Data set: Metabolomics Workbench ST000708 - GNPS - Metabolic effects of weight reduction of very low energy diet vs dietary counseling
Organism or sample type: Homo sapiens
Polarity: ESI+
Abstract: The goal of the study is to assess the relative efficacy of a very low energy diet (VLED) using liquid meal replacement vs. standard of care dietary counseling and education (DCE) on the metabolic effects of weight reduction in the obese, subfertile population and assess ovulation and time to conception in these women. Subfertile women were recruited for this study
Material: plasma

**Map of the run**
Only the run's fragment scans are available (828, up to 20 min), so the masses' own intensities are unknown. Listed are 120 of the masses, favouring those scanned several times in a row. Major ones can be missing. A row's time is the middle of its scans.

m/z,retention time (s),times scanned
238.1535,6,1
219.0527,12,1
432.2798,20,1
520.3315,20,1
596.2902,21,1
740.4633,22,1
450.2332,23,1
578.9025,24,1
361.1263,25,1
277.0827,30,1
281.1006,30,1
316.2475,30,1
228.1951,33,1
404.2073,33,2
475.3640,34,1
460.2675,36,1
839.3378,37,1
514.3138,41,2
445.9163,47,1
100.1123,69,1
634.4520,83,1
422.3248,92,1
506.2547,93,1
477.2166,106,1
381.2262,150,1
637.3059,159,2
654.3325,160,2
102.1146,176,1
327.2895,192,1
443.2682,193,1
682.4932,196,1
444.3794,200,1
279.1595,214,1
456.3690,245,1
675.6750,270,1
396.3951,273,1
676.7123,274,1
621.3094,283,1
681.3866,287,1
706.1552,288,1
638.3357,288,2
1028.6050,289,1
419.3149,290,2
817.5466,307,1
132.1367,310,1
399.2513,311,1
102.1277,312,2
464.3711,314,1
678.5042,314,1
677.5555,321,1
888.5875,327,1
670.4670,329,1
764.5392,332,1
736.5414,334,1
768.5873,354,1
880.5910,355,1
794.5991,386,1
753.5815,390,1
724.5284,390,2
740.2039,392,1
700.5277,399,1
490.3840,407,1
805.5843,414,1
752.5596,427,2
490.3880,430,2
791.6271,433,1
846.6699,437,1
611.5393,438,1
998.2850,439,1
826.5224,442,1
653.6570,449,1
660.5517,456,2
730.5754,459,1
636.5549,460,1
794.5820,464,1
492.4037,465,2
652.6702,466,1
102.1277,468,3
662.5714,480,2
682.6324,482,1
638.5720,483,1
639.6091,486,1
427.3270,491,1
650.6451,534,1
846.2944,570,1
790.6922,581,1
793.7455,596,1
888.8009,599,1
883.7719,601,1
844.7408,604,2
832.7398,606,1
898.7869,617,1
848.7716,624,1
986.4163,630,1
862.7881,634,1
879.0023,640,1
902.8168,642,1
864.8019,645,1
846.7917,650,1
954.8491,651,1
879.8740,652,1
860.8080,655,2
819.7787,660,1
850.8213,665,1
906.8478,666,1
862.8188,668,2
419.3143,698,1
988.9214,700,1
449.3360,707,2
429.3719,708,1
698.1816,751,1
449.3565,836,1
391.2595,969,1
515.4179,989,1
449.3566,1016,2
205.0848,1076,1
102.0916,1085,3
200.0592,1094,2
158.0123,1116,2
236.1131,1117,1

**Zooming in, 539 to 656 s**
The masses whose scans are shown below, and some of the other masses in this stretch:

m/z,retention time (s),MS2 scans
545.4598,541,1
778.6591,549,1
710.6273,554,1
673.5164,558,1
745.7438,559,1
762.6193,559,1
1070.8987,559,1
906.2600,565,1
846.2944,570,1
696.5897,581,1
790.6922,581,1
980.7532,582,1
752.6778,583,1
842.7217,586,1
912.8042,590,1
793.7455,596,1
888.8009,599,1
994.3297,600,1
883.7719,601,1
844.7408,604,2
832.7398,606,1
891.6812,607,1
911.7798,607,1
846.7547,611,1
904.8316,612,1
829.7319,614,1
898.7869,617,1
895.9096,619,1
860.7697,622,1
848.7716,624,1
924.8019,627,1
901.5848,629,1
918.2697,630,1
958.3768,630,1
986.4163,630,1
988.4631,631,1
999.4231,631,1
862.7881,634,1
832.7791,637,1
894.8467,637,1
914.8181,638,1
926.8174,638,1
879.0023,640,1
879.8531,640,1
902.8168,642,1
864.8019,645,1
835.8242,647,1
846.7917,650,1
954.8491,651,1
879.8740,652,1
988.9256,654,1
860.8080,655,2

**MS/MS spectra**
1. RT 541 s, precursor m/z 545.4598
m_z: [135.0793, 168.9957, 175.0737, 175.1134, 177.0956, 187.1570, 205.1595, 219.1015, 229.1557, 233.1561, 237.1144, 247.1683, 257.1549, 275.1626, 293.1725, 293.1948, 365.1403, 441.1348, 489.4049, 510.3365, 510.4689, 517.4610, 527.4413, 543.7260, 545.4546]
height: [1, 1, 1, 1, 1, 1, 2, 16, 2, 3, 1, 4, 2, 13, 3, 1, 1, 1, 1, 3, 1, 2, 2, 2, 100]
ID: Best ion formula, uncertain: C35H61O4+. A better scan would help confirm this.
Peaks: 545.4546 C35H61O4+ (precursor); 517.4610 C34H61O3+ (CO lost); 275.1626 C17H23O3+; 247.1683 C16H23O2+; 219.1015 C13H15O3+; 205.1595 C14H21O+

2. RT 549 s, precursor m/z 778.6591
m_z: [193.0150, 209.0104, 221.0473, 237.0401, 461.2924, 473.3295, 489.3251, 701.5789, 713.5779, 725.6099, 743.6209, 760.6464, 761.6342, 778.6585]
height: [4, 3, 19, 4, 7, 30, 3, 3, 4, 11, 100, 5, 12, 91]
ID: Losses from the precursor: NH3 to 761.6342, H2O + NH3 to 743.6209. Formula: undetermined. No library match.

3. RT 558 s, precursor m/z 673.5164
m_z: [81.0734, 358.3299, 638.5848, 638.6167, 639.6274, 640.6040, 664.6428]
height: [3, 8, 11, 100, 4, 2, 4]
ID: Reads as inorganic or metal-containing ion.

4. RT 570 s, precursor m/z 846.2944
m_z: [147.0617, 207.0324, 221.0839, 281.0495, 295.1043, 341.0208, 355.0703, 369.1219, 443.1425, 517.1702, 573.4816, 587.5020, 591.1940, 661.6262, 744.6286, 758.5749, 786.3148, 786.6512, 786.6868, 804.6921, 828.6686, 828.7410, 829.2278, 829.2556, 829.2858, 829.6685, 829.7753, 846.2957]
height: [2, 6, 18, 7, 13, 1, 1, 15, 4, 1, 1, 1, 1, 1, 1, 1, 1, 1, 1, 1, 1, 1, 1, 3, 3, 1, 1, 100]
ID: Reads as siloxane background ion.

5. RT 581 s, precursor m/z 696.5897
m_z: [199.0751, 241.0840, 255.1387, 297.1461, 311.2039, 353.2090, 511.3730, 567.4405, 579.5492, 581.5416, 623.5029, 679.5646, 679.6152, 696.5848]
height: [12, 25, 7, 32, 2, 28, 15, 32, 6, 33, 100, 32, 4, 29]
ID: Best ion formula, uncertain: C45H78NO4+.
Peaks: 696.5848 C45H78NO4+ (precursor); 679.5646 C45H75O4+ (NH3 lost); 623.5029 C41H67O4+ (C4H11N lost); 579.5492 C41H71O+; 567.4405 C37H59O4+; 353.2090 C23H29O3+; 255.1387 C17H19O2+; 199.0751 C13H11O2+

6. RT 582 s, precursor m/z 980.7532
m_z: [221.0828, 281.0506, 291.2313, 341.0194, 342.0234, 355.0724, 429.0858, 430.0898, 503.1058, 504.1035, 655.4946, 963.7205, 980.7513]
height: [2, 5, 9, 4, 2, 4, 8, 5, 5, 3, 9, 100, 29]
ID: Best ion formula, uncertain: C58H103NNaO9+. This ion alone may not settle the call.
Peaks: 980.7513 C58H103NNaO9+ (precursor); 963.7205 C58H100NaO9+ (NH3 lost); 655.4946 C41H67O6+; 291.2313 C19H31O2+

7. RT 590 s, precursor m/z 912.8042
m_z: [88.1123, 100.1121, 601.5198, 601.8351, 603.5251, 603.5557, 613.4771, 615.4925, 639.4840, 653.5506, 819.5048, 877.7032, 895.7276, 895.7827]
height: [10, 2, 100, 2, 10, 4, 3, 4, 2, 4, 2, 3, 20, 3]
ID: Likely formula C58H102O6 ([M+NH4]+, ion C58H106NO6+). Class: Glycerolipids. A better scan would help confirm this.
Peaks: 601.5198 C39H69O4+

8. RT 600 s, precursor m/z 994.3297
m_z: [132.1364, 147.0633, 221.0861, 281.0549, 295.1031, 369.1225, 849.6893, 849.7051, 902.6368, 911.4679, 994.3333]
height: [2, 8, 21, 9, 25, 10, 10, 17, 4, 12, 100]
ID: Reads as siloxane background ion. A better scan would help confirm this.

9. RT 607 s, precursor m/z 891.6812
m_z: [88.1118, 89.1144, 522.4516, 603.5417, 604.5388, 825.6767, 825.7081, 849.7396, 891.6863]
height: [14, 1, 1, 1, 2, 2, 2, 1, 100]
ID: Best ion formula, uncertain: C55H96KO6+. This ion alone may not settle the call.

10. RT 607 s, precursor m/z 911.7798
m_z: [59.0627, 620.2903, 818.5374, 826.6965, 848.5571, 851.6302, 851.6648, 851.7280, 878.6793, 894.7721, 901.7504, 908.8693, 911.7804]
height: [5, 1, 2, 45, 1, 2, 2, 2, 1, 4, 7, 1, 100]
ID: Best ion formula, uncertain: C57H103N2O6+. This ion alone may not settle the call.

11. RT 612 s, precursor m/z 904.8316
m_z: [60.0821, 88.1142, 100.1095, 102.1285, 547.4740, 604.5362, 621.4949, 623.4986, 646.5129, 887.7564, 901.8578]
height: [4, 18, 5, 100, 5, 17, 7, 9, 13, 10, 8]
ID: Best ion formula, uncertain: C57H110NO6+.
Peaks: 547.4740 C35H63O4+

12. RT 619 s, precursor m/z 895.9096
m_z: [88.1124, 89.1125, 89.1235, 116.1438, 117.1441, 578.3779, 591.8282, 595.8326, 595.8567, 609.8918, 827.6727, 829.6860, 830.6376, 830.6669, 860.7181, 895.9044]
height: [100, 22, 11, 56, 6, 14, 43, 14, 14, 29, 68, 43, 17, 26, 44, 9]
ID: Fragments with one fitting formula: 116.1438 C7H18N+, 88.1124 C5H14N+. Formula: undetermined. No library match.

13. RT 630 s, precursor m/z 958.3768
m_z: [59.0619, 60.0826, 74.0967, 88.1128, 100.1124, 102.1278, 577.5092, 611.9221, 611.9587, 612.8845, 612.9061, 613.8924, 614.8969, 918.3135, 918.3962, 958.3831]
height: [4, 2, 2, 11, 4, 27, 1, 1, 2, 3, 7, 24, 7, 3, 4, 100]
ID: Fragments with one fitting formula: 102.1278 C6H16N+, 100.1124 C6H14N+, 88.1128 C5H14N+, 74.0967 C4H12N+. Formula: undetermined. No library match.

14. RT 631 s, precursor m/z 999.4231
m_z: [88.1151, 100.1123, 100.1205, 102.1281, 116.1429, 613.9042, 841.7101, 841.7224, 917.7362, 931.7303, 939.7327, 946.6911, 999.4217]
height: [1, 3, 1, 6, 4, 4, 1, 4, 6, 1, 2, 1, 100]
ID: Fragments with one fitting formula: 116.1429 C7H18N+, 102.1281 C6H16N+, 100.1123 C6H14N+. Formula: undetermined. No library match.

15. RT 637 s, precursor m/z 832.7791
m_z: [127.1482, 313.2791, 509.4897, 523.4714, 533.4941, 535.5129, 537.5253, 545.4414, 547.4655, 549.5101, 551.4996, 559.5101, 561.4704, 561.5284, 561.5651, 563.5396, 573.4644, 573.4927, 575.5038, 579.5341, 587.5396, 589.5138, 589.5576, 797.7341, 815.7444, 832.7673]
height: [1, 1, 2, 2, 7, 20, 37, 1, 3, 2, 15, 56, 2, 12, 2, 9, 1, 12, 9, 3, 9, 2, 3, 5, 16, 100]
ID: Best ion formula, uncertain: C53H102NO5+.
Peaks: 832.7673 C53H102NO5+ (precursor); 815.7444 C53H99O5+ (NH3 lost); 797.7341 C53H97O4+ (H2O + NH3 lost); 589.5576 C39H73O3+; 587.5396 C39H71O3+; 579.5341 C37H71O4+; 575.5038 C37H67O4+; 563.5396 C37H71O3+; 559.5101 C37H67O3+; 537.5253 C35H69O3+; 533.4941 C35H65O3+

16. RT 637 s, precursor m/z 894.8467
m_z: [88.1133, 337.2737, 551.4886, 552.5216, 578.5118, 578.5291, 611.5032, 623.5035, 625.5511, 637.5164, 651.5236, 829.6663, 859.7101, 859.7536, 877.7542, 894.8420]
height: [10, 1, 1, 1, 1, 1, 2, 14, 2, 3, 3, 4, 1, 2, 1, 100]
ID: Composition C56H112NO6+; not identified further. A better scan would help confirm this.

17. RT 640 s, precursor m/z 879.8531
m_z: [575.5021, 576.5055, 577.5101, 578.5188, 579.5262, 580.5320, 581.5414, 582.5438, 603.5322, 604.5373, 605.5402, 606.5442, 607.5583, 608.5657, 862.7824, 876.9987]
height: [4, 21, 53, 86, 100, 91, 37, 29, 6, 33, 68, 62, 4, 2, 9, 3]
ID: Best ion formula, uncertain: C56H112NO5+. The selected precursor is its M+1 isotope peak.

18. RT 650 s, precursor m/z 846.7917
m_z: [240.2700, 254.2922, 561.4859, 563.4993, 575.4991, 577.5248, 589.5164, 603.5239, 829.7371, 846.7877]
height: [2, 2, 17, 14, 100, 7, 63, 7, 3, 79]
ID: Composition C54H104NO5+; not identified further. This ion alone may not settle the call.

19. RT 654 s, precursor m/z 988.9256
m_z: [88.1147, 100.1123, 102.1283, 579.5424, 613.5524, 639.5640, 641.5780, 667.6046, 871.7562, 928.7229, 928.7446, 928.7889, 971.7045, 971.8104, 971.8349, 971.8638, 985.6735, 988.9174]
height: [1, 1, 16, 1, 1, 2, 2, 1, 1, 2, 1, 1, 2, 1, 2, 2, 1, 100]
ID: Fragments with one fitting formula: 102.1283 C6H16N+, 100.1123 C6H14N+. Formula: undetermined. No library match.

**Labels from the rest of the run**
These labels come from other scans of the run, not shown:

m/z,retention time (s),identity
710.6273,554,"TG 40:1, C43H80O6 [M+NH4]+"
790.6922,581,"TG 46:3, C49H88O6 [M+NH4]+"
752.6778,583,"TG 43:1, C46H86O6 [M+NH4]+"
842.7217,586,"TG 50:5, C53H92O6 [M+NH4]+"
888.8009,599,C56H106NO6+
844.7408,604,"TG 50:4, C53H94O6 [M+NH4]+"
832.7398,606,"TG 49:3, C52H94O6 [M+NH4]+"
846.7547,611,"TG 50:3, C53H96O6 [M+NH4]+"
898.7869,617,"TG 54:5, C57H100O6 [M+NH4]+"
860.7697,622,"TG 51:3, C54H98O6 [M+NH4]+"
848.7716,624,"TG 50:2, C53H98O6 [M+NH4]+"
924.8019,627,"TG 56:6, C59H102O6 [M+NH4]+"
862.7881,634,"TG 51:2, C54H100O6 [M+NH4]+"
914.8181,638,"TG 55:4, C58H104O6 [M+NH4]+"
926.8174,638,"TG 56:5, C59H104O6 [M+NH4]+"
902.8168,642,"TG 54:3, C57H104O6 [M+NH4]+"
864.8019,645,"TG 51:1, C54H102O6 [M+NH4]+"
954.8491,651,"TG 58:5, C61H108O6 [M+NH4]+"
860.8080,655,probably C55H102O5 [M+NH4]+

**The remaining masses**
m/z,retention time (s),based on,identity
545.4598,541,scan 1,tentatively C35H61O4+
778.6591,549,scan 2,not assigned
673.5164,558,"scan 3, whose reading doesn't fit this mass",not assigned
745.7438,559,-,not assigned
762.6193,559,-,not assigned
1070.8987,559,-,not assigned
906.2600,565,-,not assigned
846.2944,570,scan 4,probably a siloxane background ion
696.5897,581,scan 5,tentatively C45H78NO4+
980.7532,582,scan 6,tentatively C58H103NNaO9+
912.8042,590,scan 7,probably C58H102O6 [M+NH4]+
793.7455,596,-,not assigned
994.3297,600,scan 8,probably a siloxane background ion
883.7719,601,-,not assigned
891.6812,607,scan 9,tentatively C55H96KO6+
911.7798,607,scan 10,tentatively C57H103N2O6+
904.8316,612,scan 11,tentatively C57H110NO6+
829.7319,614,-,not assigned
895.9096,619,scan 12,not assigned
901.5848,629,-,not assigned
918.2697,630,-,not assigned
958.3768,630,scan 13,not assigned
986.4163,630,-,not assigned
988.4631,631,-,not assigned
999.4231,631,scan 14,not assigned
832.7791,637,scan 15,tentatively C53H102NO5+
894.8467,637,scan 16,probably C56H112NO6+
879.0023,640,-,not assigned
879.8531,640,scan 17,perhaps an isotope peak of C56H112NO5+
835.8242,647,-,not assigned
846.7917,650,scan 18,probably C54H104NO5+
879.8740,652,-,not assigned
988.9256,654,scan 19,not assigned